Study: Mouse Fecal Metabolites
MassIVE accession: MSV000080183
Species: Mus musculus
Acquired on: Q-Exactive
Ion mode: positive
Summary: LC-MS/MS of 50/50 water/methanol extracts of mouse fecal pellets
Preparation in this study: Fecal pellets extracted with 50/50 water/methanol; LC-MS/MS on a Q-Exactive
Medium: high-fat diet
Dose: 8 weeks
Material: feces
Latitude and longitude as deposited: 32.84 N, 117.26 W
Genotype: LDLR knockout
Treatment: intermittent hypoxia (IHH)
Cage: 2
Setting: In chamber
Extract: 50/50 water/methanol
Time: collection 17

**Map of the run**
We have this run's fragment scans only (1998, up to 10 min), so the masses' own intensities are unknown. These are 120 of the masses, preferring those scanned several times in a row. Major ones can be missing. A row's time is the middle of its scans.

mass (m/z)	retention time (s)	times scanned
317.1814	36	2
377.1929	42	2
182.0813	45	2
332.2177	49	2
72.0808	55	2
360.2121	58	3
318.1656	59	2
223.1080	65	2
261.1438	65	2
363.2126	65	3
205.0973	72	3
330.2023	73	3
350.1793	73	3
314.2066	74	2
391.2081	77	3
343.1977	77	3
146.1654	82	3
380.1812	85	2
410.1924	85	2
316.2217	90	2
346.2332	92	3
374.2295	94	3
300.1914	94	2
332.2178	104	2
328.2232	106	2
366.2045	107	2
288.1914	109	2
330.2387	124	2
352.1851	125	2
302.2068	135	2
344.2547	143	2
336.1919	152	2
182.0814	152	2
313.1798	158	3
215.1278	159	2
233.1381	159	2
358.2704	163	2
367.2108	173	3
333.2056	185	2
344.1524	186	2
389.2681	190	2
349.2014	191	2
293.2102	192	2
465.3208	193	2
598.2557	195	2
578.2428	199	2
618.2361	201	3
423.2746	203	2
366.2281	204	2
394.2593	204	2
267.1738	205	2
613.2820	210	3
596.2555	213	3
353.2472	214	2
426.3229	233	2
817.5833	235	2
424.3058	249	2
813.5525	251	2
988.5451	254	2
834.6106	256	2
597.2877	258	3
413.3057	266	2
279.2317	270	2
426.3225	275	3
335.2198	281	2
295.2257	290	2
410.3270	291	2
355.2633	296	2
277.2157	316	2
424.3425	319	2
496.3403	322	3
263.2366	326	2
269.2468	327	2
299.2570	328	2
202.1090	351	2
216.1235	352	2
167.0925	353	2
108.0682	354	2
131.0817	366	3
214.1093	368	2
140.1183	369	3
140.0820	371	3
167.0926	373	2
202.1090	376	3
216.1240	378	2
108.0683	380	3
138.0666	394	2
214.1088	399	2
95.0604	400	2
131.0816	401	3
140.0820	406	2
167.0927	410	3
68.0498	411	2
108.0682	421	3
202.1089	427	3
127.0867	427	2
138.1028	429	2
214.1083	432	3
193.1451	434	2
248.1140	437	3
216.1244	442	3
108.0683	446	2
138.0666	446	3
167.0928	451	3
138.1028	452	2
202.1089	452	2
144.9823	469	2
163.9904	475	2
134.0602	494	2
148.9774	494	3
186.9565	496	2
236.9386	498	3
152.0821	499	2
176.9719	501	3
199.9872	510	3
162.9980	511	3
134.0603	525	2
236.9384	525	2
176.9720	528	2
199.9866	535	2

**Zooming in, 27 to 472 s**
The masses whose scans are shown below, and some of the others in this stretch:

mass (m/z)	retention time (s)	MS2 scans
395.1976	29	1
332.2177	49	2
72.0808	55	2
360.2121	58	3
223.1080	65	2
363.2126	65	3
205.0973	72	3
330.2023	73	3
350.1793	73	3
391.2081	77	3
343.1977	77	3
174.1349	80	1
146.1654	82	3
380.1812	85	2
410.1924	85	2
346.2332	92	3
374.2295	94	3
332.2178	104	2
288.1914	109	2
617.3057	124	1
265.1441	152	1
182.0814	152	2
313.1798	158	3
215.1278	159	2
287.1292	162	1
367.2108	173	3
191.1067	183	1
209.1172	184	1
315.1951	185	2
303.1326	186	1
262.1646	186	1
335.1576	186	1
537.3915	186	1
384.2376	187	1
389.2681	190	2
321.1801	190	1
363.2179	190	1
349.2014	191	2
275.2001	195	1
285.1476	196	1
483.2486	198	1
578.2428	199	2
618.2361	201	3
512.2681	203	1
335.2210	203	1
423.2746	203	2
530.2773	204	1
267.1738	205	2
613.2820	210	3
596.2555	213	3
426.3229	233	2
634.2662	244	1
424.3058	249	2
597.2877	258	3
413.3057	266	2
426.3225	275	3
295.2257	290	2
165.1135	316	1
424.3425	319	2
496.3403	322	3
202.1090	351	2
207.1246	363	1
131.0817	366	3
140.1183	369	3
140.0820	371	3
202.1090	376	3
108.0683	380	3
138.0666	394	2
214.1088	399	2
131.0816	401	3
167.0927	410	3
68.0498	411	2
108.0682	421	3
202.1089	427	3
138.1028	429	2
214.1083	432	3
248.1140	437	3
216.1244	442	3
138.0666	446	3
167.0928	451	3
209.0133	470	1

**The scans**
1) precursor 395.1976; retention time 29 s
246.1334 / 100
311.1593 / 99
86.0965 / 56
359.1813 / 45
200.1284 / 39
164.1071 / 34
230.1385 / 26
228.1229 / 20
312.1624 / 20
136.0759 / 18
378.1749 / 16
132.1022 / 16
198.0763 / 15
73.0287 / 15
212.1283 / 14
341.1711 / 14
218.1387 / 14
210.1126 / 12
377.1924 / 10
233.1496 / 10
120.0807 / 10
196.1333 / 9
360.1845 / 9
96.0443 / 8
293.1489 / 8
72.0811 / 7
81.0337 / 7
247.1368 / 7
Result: Fragments with one fitting formula: 120.0807 C8H10N+, 86.0965 C5H12N+, 73.0287 C3H5O2+, 72.0811 C4H10N+.

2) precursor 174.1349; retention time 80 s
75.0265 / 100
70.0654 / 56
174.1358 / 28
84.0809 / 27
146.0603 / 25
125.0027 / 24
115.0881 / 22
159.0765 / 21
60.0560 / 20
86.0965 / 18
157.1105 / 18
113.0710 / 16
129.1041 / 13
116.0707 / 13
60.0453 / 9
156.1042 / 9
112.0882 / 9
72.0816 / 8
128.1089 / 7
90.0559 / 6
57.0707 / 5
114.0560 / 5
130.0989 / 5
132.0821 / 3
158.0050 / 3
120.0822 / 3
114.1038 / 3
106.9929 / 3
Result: Tentative composition C6H16N5O+. This spectrum alone may not be enough to confirm it.

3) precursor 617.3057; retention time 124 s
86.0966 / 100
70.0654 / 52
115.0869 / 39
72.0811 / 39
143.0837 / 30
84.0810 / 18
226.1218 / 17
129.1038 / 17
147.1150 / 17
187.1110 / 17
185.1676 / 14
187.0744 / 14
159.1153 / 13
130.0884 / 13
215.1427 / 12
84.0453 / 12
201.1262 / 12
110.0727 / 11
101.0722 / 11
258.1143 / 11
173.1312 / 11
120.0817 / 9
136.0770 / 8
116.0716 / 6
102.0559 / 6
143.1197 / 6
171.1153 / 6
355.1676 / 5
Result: Fragments with one fitting formula: 120.0817 C8H10N+, 116.0716 C5H10NO2+, 115.0869 C5H11N2O+, 102.0559 C4H8NO2+, 86.0966 C5H12N+, 84.0810 C5H10N+, 84.0453 C4H6NO+, 72.0811 C4H10N+, 70.0654 C4H8N+.

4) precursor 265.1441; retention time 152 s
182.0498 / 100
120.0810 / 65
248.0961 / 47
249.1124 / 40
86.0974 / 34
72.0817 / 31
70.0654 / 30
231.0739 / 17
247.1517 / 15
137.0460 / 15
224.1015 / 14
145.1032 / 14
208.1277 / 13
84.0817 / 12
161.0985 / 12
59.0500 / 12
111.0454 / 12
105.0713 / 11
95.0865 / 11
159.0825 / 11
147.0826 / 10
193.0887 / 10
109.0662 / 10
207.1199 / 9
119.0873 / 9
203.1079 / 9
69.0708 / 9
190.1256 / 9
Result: Fragments with one fitting formula: 120.0810 C8H10N+, 95.0865 C7H11+, 86.0974 C5H12N+, 84.0817 C5H10N+, 72.0817 C4H10N+, 70.0654 C4H8N+, 69.0708 C5H9+, 59.0500 C3H7O+.

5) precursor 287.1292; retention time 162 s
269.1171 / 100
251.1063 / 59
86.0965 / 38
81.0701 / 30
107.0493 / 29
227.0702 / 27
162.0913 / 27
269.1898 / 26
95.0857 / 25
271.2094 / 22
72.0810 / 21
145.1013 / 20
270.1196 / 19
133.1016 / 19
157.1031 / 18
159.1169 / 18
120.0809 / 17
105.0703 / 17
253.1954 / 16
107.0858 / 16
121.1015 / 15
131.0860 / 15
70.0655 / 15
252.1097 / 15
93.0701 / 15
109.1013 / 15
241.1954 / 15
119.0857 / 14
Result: Fragments with one fitting formula: 159.1169 C12H15+, 145.1013 C11H13+, 133.1016 C10H13+, 131.0860 C10H11+, 121.1015 C9H13+, 120.0809 C8H10N+, 119.0857 C9H11+, 109.1013 C8H13+, 107.0858 C8H11+, 105.0703 C8H9+, 95.0857 C7H11+, 93.0701 C7H9+, 86.0965 C5H12N+, 81.0701 C6H9+, 72.0810 C4H10N+, 70.0655 C4H8N+.

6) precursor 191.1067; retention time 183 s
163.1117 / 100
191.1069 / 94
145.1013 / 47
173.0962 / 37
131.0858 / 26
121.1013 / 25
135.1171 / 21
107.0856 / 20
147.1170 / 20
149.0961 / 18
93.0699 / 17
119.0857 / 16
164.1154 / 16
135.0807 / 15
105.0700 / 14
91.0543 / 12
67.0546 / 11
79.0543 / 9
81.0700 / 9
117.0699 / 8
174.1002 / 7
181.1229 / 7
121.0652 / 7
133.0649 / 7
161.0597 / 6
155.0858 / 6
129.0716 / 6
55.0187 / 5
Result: Composition C12H15O2+; not identified further.
Peaks: 191.1069 precursor; 173.0962 C12H13O+ loss of H2O; 163.1117 C11H15O+ loss of CO; 161.0597 C10H9O2+ loss of C2H6; 155.0858 C12H11+ loss of 2 H2O; 149.0961 C10H13O+ loss of C2H2O; 147.1170 C11H15+ loss of CO2; 145.1013 C11H13+ loss of CH2O2; 135.1171 C10H15+ loss of C2O2; 135.0807 C9H11O+ loss of C3H4O; 133.0649 C9H9O+ loss of C3H6O; 131.0858 C10H11+ loss of C2H4O2; 121.1013 C9H13+ loss of C3H2O2; 121.0652 C8H9O+ loss of C4H6O; 119.0857 C9H11+ loss of C3H4O2; 117.0699 C9H9+ loss of C3H6O2; 107.0856 C8H11+ loss of C4H4O2; 105.0700 C8H9+ loss of C4H6O2; 93.0699 C7H9+ loss of C5H6O2; 91.0543 C7H7+; 81.0700 C6H9+; 79.0543 C6H7+; 67.0546 C5H7+; 55.0187 C3H3O+

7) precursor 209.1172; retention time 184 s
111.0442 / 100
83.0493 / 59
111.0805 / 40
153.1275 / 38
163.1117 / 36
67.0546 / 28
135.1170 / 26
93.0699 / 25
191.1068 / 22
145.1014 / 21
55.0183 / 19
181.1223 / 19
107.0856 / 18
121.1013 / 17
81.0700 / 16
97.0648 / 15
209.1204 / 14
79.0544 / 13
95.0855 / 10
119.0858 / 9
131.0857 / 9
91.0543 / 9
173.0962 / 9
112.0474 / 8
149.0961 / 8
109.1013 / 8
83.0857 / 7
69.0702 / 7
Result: Composition C12H17O3+; not identified further. Possibly formed in the source.
Peaks: 191.1068 C12H15O2+ loss of H2O; 181.1223 C11H17O2+ loss of CO; 173.0962 C12H13O+ loss of 2 H2O; 163.1117 C11H15O+ loss of CH2O2; 153.1275 C10H17O+ loss of C2O2; 149.0961 C10H13O+ loss of C2H4O2; 145.1014 C11H13+ loss of CH2O2 + H2O; 135.1170 C10H15+ loss of C2H2O3; 131.0857 C10H11+ loss of C2H6O3; 121.1013 C9H13+ loss of C3H4O3; 119.0858 C9H11+ loss of C3H6O3; 111.0805 C7H11O+ loss of C5H6O2; 111.0442 C6H7O2+ loss of C6H10O; 109.1013 C8H13+; 107.0856 C8H11+; 97.0648 C6H9O+; 95.0855 C7H11+; 93.0699 C7H9+; 91.0543 C7H7+; 83.0857 C6H11+; 83.0493 C5H7O+; 81.0700 C6H9+; 79.0544 C6H7+; 69.0702 C5H9+; 67.0546 C5H7+; 55.0183 C3H3O+

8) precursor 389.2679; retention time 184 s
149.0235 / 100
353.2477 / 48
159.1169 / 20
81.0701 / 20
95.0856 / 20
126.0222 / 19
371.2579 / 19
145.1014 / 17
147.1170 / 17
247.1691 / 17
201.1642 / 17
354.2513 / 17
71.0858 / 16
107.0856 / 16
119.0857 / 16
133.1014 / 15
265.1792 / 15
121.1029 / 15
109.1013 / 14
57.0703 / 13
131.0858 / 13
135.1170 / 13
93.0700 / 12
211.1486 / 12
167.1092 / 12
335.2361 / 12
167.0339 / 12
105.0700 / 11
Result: Composition C24H37O4+; not identified further.
Peaks: 371.2579 C24H35O3+ loss of H2O; 353.2477 C24H33O2+ loss of 2 H2O; 335.2361 C24H31O+ loss of 3 H2O; 265.1792 C16H25O3+; 247.1691 C16H23O2+; 211.1486 C16H19+; 201.1642 C15H21+; 167.0339 C8H7O4+; 159.1169 C12H15+; 149.0235 C8H5O3+; 147.1170 C11H15+; 145.1014 C11H13+; 135.1170 C10H15+; 133.1014 C10H13+; 131.0858 C10H11+; 119.0857 C9H11+; 109.1013 C8H13+; 107.0856 C8H11+; 105.0700 C8H9+; 95.0856 C7H11+; 93.0700 C7H9+; 81.0701 C6H9+; 71.0858 C5H11+; 57.0703 C4H9+

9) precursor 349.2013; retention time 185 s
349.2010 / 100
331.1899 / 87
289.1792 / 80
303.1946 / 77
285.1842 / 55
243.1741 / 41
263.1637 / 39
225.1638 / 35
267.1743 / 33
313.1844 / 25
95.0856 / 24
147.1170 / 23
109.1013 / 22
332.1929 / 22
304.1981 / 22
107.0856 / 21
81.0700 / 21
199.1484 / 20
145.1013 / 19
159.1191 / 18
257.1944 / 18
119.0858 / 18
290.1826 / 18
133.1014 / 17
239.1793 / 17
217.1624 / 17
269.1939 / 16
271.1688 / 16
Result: Likely formula C20H28O5 ([M+H]+, ion C20H29O5+).
Peaks: 349.2010 precursor; 331.1899 C20H27O4+ loss of H2O; 303.1946 C19H27O3+ loss of CH2O2; 289.1792 C18H25O3+ loss of C2H4O2; 285.1842 C19H25O2+ loss of CH2O2 + H2O; 271.1688 C18H23O2+ loss of C2H6O3; 267.1743 C19H23O+; 263.1637 C16H23O3+ loss of C4H6O2; 243.1741 C17H23O+; 239.1793 C18H23+; 225.1638 C17H21+; 199.1484 C15H19+; 147.1170 C11H15+; 145.1013 C11H13+; 133.1014 C10H13+; 119.0858 C9H11+; 109.1013 C8H13+; 107.0856 C8H11+; 95.0856 C7H11+; 81.0700 C6H9+

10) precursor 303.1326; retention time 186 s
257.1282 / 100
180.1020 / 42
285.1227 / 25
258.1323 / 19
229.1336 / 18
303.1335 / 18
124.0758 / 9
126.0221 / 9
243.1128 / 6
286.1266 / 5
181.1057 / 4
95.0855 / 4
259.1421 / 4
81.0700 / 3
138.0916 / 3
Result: Likely formula C16H18N2O4 ([M+H]+, ion C16H19N2O4+).
Candidates for C16H18N2O4 [M+H]+, with the chance of each: C=CC1=C(C)C(=CC2=C(C)C(CCC(=O)O)C(=O)N2)NC1=O (17%); not listed (83%)
Peaks: 303.1335 precursor; 285.1227 C16H17N2O3+ loss of H2O; 257.1282 C15H17N2O2+ loss of CH2O2; 243.1128 C14H15N2O2+ loss of C2H4O2; 229.1336 C14H17N2O+ loss of C2H2O3; 180.1020 C10H14NO2+; 124.0758 C7H10NO+; 95.0855 C7H11+

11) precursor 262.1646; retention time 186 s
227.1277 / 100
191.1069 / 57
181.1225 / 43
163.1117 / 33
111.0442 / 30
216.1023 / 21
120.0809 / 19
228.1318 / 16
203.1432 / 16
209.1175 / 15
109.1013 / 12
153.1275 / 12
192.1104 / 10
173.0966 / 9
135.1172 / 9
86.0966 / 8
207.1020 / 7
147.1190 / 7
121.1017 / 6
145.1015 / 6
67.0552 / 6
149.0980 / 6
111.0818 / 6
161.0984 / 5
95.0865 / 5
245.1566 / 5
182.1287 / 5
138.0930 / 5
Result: Composition C12H24NO5+; not identified further.
Peaks: 227.1277 C12H19O4+ loss of H2O + NH3; 209.1175 C12H17O3+ loss of 2 H2O + NH3; 191.1069 C12H15O2+; 181.1225 C11H17O2+; 173.0966 C12H13O+; 163.1117 C11H15O+; 153.1275 C10H17O+; 145.1015 C11H13+; 135.1172 C10H15+; 121.1017 C9H13+; 111.0442 C6H7O2+; 109.1013 C8H13+; 95.0865 C7H11+; 67.0552 C5H7+

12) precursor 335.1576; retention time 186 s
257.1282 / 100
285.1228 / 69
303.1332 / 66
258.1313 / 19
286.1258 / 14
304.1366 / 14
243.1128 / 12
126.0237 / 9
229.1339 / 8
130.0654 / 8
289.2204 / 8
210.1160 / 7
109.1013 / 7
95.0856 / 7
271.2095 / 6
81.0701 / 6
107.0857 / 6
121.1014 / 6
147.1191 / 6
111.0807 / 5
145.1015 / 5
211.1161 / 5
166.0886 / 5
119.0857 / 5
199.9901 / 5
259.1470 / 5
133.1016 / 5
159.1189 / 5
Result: Likely formula C17H22N2O5 ([M+H]+, ion C17H23N2O5+).
Peaks: 303.1332 C16H19N2O4+ loss of CH4O; 285.1228 C16H17N2O3+; 257.1282 C15H17N2O2+ loss of C2H6O3; 243.1128 C14H15N2O2+ loss of C3H8O3; 229.1339 C14H17N2O+; 145.1015 C11H13+; 133.1016 C10H13+; 130.0654 C9H8N+; 121.1014 C9H13+; 119.0857 C9H11+; 111.0807 C7H11O+; 109.1013 C8H13+; 107.0857 C8H11+; 95.0856 C7H11+; 81.0701 C6H9+

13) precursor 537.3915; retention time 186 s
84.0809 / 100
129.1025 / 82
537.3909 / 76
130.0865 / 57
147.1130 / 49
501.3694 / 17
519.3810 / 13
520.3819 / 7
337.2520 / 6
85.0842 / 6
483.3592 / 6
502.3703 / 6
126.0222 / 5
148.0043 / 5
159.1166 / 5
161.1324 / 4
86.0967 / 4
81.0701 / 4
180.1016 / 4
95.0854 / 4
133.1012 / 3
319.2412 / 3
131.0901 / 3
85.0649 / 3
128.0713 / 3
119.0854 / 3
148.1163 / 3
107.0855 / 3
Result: Likely formula C30H52N2O6 ([M+H]+, ion C30H53N2O6+). Class: Steroids and steroid derivatives.
Candidates for C30H52N2O6 [M+H]+, with the chance of each: Lys-bMCA, CC(CCC(=O)NC(CCCCN)C(=O)O)C1CCC2C3C(O)C(O)C4CC(O)CCC4(C)C3CCC12C (in silico) (7%); Lys-CA, CC(CCC(=O)NC(CCCCN)C(=O)O)C1CCC2C3C(O)CC4CC(O)CCC4(C)C3CC(O)C12C (5%); not listed (88%)
Peaks: 537.3909 precursor; 519.3810 C30H51N2O5+ loss of H2O; 501.3694 C30H49N2O4+ loss of 2 H2O; 483.3592 C30H47N2O3+ loss of 3 H2O; 161.1324 C12H17+; 159.1166 C12H15+; 147.1130 C6H15N2O2+; 130.0865 C6H12NO2+; 129.1025 C6H13N2O+; 86.0967 C5H12N+; 84.0809 C5H10N+; 81.0701 C6H9+

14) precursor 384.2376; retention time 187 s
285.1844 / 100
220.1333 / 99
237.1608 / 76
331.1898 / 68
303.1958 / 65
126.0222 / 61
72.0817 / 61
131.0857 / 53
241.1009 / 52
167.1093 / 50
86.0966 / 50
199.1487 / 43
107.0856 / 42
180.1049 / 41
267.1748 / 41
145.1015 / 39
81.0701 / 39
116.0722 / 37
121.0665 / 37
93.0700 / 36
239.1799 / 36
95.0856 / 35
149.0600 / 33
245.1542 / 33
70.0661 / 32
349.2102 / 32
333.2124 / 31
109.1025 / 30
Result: Composition C20H34NO6+; not identified further.
Peaks: 331.1898 C20H27O4+ loss of 2 H2O + NH3; 303.1958 C19H27O3+; 285.1844 C19H25O2+; 267.1748 C19H23O+; 239.1799 C18H23+; 220.1333 C13H18NO2+; 199.1487 C15H19+; 149.0600 C9H9O2+; 145.1015 C11H13+; 131.0857 C10H11+; 107.0856 C8H11+; 95.0856 C7H11+; 93.0700 C7H9+; 81.0701 C6H9+

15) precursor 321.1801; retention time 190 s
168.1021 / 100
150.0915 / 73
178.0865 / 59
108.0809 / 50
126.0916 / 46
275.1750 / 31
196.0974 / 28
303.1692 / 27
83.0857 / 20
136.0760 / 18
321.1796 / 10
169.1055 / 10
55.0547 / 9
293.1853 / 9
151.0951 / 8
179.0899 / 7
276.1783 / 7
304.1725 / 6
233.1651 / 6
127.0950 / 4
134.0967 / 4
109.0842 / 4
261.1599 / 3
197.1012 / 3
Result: Likely formula C17H24N2O4 ([M+H]+, ion C17H25N2O4+).
Peaks: 321.1796 precursor; 303.1692 C17H23N2O3+ loss of H2O; 293.1853 C16H25N2O3+ loss of CO; 275.1750 C16H23N2O2+ loss of CH2O2; 233.1651 C14H21N2O+ loss of C3H4O3; 196.0974 C10H14NO3+; 178.0865 C10H12NO2+; 168.1021 C9H14NO2+; 150.0915 C9H12NO+; 136.0760 C8H10NO+; 134.0967 C9H12N+; 126.0916 C7H12NO+; 108.0809 C7H10N+; 83.0857 C6H11+; 55.0547 C4H7+

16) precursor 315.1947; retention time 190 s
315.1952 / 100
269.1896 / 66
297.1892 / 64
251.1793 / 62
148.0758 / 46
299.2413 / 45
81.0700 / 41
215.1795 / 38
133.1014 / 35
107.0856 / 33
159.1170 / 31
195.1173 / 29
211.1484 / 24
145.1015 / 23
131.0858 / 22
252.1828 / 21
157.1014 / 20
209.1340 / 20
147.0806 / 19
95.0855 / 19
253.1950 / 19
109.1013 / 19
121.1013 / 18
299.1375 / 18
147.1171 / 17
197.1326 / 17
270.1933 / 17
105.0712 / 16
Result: Composition C20H27O3+; not identified further. Class: Prenol lipids.
Peaks: 315.1952 precursor; 269.1896 C19H25O+ loss of CH2O2; 253.1950 C19H25+ loss of CH2O3; 251.1793 C19H23+ loss of CH2O2 + H2O; 215.1795 C16H23+; 211.1484 C16H19+; 209.1340 C16H17+; 197.1326 C15H17+; 195.1173 C15H15+; 159.1170 C12H15+; 157.1014 C12H13+; 147.1171 C11H15+; 147.0806 C10H11O+; 145.1015 C11H13+; 133.1014 C10H13+; 131.0858 C10H11+; 121.1013 C9H13+; 109.1013 C8H13+; 107.0856 C8H11+; 95.0855 C7H11+; 81.0700 C6H9+

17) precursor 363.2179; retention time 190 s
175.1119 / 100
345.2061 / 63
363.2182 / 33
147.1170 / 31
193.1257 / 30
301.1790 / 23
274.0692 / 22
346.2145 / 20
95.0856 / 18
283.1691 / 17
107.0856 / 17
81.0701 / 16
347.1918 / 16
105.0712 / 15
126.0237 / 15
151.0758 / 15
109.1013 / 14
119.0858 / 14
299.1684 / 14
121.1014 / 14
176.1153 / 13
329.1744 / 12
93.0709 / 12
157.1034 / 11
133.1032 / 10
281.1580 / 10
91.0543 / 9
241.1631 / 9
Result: Composition C21H31O5+; not identified further.
Peaks: 363.2182 precursor; 346.2145 C21H30O4+•; 345.2061 C21H29O4+ loss of H2O; 329.1744 C20H25O4+; 301.1790 C19H25O3+ loss of C2H6O2; 283.1691 C19H23O2+; 175.1119 C12H15O+; 151.0758 C9H11O2+; 147.1170 C11H15+; 121.1014 C9H13+; 119.0858 C9H11+; 109.1013 C8H13+; 107.0856 C8H11+; 95.0856 C7H11+; 93.0709 C7H9+; 91.0543 C7H7+; 81.0701 C6H9+

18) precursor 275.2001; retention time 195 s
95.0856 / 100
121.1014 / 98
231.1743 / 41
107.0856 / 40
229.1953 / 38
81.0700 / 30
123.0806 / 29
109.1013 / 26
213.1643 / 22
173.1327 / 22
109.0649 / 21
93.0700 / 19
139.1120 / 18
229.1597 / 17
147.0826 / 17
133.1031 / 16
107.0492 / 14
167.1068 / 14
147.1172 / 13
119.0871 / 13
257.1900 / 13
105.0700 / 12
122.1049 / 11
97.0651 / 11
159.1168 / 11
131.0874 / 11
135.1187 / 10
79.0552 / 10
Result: Composition C18H27O2+; not identified further.
Peaks: 257.1900 C18H25O+ loss of H2O; 231.1743 C16H23O+ loss of C2H4O; 229.1953 C17H25+ loss of CH2O2; 229.1597 C16H21O+ loss of C2H6O; 213.1643 C16H21+ loss of C2H6O2; 173.1327 C13H17+; 167.1068 C10H15O2+; 159.1168 C12H15+; 147.1172 C11H15+; 139.1120 C9H15O+; 123.0806 C8H11O+; 121.1014 C9H13+; 109.1013 C8H13+; 109.0649 C7H9O+; 107.0856 C8H11+; 107.0492 C7H7O+; 105.0700 C8H9+; 97.0651 C6H9O+; 95.0856 C7H11+; 93.0700 C7H9+; 81.0700 C6H9+; 79.0552 C6H7+

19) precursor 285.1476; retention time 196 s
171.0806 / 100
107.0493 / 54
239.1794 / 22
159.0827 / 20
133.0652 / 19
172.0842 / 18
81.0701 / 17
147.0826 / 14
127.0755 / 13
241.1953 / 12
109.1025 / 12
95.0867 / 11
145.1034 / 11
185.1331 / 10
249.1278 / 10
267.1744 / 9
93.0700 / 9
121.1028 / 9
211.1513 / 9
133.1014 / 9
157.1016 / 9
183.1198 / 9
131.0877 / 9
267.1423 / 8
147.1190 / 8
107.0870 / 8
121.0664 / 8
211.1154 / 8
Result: Composition C18H21O3+; not identified further.
Candidates, with the chance of each: Enterodiol, OCC(Cc1cccc(O)c1)C(CO)Cc1cccc(O)c1 as [M+H-H2O]+ (24%); 2,3-bis[(4-hydroxyphenyl)methyl]butane-1,4-diol, OCC(Cc1ccc(O)cc1)C(CO)Cc1ccc(O)cc1 as [M+H-H2O]+ (6%); Oc1cccc(CC2COCC2Cc2cccc(O)c2)c1 as [M+H]+ (5%); not listed (65%)
Peaks: 249.1278 C18H17O+ loss of 2 H2O; 185.1331 C14H17+; 171.0806 C12H11O+; 157.1016 C12H13+; 133.1014 C10H13+; 133.0652 C9H9O+; 127.0755 C7H11O2+; 107.0493 C7H7O+; 95.0867 C7H11+; 93.0700 C7H9+; 81.0701 C6H9+

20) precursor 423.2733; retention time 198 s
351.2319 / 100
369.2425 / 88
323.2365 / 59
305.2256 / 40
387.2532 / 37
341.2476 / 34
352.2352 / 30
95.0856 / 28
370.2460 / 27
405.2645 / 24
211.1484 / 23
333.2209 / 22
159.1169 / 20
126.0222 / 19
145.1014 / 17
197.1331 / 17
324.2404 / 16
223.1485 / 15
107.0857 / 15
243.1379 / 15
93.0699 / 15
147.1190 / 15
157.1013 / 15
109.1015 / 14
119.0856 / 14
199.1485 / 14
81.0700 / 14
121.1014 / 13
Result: Likely formula C24H38O6 ([M+H]+, ion C24H39O6+).
Candidates for C24H38O6 [M+H]+, with the chance of each: CC(CCC(=O)O)C1CCC2C3C(=O)C(O)C4CC(O)CCC4(C)C3CC(O)C12C (9%); CC(CCC(=O)O)C1CCC2C3C(O)CC4CC(O)CCC4(C)C3C(=O)C(O)C12C (8%); not listed (83%)
Peaks: 405.2645 C24H37O5+ loss of H2O; 387.2532 C24H35O4+ loss of 2 H2O; 369.2425 C24H33O3+ loss of 3 H2O; 351.2319 C24H31O2+; 341.2476 C23H33O2+; 333.2209 C24H29O+; 323.2365 C23H31O+; 305.2256 C23H29+; 223.1485 C17H19+; 211.1484 C16H19+; 199.1485 C15H19+; 197.1331 C15H17+; 159.1169 C12H15+; 157.1013 C12H13+; 145.1014 C11H13+; 121.1014 C9H13+; 119.0856 C9H11+; 109.1015 C8H13+; 107.0857 C8H11+; 95.0856 C7H11+; 93.0699 C7H9+; 81.0700 C6H9+

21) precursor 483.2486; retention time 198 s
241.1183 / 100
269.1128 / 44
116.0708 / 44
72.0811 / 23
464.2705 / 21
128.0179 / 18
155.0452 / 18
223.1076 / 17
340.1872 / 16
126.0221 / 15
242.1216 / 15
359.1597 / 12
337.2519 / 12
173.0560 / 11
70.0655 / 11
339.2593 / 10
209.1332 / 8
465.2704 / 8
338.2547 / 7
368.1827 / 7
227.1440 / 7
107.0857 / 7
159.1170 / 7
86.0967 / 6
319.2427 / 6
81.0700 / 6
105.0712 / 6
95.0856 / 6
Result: Fragments with one fitting formula: 159.1170 C12H15+, 116.0708 C5H10NO2+, 107.0857 C8H11+, 95.0856 C7H11+, 86.0967 C5H12N+, 81.0700 C6H9+, 72.0811 C4H10N+, 70.0655 C4H8N+.

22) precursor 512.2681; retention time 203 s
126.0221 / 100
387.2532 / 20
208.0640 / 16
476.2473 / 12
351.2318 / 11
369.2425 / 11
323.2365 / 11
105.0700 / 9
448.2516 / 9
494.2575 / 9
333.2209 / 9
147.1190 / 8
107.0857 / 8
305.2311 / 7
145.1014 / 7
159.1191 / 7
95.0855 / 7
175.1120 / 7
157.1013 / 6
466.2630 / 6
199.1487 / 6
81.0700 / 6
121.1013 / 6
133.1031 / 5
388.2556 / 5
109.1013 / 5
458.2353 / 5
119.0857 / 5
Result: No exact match. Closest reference: taurohyocholic acid, CC(CCC(=O)NCCS(=O)(=O)O)C1CCC2C3C(O)C(O)C4CC(O)CCC4(C)C3CCC12C ([M+H-2H2O]+ 480.2778), shifted by +31.9898 (+O2). 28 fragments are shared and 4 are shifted. That gives C26H42NO7S+. Suggests two more oxygens. Treat the relationship as a lead only.
Peaks: 494.2575 C26H40NO6S+ loss of H2O; 387.2532 C24H35O4+; 369.2425 C24H33O3+; 351.2318 C24H31O2+; 208.0640 C7H14NO4S+; 199.1487 C15H19+; 175.1120 C12H15O+; 157.1013 C12H13+; 145.1014 C11H13+; 126.0221 C2H8NO3S+; 121.1013 C9H13+; 119.0857 C9H11+; 109.1013 C8H13+; 107.0857 C8H11+; 105.0700 C8H9+; 95.0855 C7H11+; 81.0700 C6H9+

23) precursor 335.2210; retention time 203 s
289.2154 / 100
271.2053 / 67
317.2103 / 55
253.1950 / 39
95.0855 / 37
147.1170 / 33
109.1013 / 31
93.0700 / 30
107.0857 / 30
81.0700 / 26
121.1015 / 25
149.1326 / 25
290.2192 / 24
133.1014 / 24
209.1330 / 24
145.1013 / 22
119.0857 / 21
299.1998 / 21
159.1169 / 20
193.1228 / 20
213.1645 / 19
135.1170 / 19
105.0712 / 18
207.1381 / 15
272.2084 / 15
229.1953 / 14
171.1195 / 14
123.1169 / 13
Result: Likely formula C20H30O4 ([M+H]+, ion C20H31O4+).
Candidates for C20H30O4 [M+H]+, with the chance of each: CC1(C(=O)O)CCCC2(C)C3CCC4CC3(CCC12)CC4C(=O)O (7%); Agathic acid, C=C1CCC2C(C)(C(=O)O)CCCC2(C)C1CCC(C)=CC(=O)O (6%); C=CC1(C)CC(O)C2(CCC3C(C)(C(=O)O)CCCC3(C)C2=O)C1 (3%); not listed (84%)
Peaks: 317.2103 C20H29O3+ loss of H2O; 299.1998 C20H27O2+ loss of 2 H2O; 289.2154 C19H29O2+ loss of CH2O2; 271.2053 C19H27O+ loss of CH2O2 + H2O; 253.1950 C19H25+; 229.1953 C17H25+; 213.1645 C16H21+; 207.1381 C13H19O2+; 193.1228 C12H17O2+; 159.1169 C12H15+; 149.1326 C11H17+; 147.1170 C11H15+; 145.1013 C11H13+; 135.1170 C10H15+; 133.1014 C10H13+; 123.1169 C9H15+; 121.1015 C9H13+; 119.0857 C9H11+; 109.1013 C8H13+; 107.0857 C8H11+; 95.0855 C7H11+; 93.0700 C7H9+; 81.0700 C6H9+

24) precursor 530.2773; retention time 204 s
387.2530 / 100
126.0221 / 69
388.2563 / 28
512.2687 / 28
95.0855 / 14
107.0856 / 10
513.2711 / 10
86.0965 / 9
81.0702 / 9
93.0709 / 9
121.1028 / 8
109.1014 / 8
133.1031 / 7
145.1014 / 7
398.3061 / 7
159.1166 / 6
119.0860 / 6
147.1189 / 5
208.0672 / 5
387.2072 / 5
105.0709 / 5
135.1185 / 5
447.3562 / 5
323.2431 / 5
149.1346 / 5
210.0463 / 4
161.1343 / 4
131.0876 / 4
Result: Tentative composition C26H44NO8S+.
Peaks: 512.2687 C26H42NO7S+ loss of H2O; 387.2530 C24H35O4+; 323.2431 C16H35O6+; 159.1166 C12H15+; 145.1014 C11H13+; 126.0221 C2H8NO3S+; 119.0860 C9H11+; 109.1014 C8H13+; 107.0856 C8H11+; 105.0709 C8H9+; 95.0855 C7H11+; 93.0709 C7H9+; 86.0965 C5H12N+; 81.0702 C6H9+

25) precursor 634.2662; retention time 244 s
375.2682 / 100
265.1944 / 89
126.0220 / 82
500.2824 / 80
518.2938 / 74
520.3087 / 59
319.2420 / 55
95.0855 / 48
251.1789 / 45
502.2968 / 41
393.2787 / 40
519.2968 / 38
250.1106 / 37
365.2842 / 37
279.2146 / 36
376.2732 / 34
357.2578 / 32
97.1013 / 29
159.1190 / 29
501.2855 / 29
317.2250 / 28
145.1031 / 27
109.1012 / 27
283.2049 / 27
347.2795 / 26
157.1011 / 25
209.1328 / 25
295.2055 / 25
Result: Fragments with one fitting formula: 157.1011 C12H13+, 109.1012 C8H13+, 97.1013 C7H13+, 95.0855 C7H11+.

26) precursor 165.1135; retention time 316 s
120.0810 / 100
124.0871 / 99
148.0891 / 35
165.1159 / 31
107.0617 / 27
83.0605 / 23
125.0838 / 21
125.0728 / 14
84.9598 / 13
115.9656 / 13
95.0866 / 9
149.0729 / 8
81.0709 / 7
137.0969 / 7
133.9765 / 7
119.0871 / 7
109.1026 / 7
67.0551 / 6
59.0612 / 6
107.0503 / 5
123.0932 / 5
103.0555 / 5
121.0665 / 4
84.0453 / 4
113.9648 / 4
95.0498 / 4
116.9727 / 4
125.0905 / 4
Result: Composition C8H13N4+; not identified further. This scan alone may not settle the call.

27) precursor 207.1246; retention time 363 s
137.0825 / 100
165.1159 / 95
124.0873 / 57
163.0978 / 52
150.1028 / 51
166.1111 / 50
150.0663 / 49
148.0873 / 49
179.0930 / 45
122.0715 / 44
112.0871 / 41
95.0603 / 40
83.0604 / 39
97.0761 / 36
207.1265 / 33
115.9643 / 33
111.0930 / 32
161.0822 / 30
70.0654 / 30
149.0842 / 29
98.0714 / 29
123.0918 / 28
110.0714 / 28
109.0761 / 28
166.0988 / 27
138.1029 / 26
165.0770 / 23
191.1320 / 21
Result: Tentative composition C10H15N4O+. Another ion of the same compound would help confirm this.
Peaks: 207.1265 precursor; 179.0930 C8H11N4O+ loss of C2H4; 166.1111 C9H14N2O+•; 166.0988 C8H12N3O+ loss of C2H3N; 165.0770 C7H9N4O+ loss of C3H6; 163.0978 C8H11N4+ loss of C2H4O; 161.0822 C8H9N4+ loss of C2H6O; 150.1028 C8H12N3+ loss of C2H3NO; 150.0663 C7H8N3O+ loss of C3H7N; 149.0842 C9H11NO+•; 148.0873 C8H10N3+ loss of C2H5NO; 138.1029 C7H12N3+ loss of C3H3NO; 137.0825 C6H9N4+ loss of C4H6O; 124.0873 C6H10N3+ loss of C4H5NO; 123.0918 C7H11N2+ loss of C3H4N2O; 122.0715 C6H8N3+ loss of C4H7NO; 112.0871 C5H10N3+ loss of C5H5NO; 110.0714 C5H8N3+ loss of C5H7NO; 109.0761 C6H9N2+ loss of C4H6N2O; 98.0714 C4H8N3+; 97.0761 C5H9N2+; 95.0603 C5H7N2+; 83.0604 C4H7N2+; 70.0654 C4H8N+

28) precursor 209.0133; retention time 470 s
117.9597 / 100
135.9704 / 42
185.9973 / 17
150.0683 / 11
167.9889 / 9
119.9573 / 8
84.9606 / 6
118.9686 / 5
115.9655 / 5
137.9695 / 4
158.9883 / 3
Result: Likely inorganic or metal-containing ion.

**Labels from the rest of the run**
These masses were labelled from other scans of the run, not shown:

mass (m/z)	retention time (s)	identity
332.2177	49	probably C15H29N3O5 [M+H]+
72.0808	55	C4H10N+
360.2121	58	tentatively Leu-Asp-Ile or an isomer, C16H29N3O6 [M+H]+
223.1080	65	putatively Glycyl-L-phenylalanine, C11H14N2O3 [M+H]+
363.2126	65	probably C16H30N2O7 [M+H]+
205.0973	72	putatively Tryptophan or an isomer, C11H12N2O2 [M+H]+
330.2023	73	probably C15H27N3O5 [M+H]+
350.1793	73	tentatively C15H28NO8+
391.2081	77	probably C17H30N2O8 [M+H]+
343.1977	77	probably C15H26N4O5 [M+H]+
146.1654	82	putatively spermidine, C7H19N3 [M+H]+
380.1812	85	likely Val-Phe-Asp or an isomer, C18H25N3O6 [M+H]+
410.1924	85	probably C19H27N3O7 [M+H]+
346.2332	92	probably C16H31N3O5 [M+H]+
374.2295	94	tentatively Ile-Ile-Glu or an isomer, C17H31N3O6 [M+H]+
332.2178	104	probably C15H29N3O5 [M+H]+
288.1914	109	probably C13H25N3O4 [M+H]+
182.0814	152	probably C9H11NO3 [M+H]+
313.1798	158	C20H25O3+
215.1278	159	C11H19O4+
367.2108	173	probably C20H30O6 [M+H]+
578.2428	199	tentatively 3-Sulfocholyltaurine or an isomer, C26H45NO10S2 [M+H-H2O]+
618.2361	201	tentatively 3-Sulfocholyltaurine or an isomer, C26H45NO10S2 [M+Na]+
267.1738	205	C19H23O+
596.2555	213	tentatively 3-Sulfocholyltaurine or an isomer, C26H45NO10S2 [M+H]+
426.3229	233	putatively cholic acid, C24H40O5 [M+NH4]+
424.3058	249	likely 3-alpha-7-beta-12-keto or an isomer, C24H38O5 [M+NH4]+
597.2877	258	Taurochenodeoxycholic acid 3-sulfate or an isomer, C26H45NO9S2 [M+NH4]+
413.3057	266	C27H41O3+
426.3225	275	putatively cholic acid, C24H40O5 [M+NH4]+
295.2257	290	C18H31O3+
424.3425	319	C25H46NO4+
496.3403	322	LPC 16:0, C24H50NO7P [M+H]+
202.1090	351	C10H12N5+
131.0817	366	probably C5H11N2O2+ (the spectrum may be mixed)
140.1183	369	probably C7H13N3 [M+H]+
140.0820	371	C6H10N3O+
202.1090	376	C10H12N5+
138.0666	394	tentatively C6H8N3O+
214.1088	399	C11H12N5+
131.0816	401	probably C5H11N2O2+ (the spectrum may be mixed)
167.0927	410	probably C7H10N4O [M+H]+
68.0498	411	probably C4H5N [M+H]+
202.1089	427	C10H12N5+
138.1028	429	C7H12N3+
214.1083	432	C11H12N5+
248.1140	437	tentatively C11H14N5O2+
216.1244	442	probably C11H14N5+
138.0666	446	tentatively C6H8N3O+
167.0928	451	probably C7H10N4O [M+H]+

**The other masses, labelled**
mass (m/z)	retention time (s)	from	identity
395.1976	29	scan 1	unlabelled
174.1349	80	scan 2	tentatively C6H16N5O+
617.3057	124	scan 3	unlabelled
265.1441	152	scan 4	unlabelled
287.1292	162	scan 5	unlabelled
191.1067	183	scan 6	C12H15O2+
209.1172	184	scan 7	C12H17O3+
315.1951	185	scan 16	C20H27O3+
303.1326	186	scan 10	probably C16H18N2O4 [M+H]+
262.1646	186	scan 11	C12H24NO5+
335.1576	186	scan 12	probably C17H22N2O5 [M+H]+
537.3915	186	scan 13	probably C30H52N2O6 [M+H]+
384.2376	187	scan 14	C20H34NO6+
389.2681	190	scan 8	C24H37O4+
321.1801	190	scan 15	probably C17H24N2O4 [M+H]+
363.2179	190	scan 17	C21H31O5+
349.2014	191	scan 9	probably C20H28O5 [M+H]+
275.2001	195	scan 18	C18H27O2+
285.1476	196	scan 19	C18H21O3+
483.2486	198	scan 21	unlabelled
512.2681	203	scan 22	C26H42NO7S+
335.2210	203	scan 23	probably C20H30O4 [M+H]+
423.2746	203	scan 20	probably C24H38O6 [M+H]+
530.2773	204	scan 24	tentatively C26H44NO8S+
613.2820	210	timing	probably [M+NH4]+ of the molecule that gives 596.2555 (tentatively 3-Sulfocholyltaurine or an isomer)
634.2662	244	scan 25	unlabelled
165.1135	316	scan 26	probably C8H13N4+
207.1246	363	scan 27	tentatively C10H15N4O+
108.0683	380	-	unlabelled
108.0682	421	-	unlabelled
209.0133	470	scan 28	probably an inorganic or metal-containing ion

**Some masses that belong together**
- At 213 s, 2 masses probably come from one molecule, tentatively 3-Sulfocholyltaurine or an isomer (C26H45NO10S2): 596.2555 [M+H]+ and 613.2820 [M+NH4]+.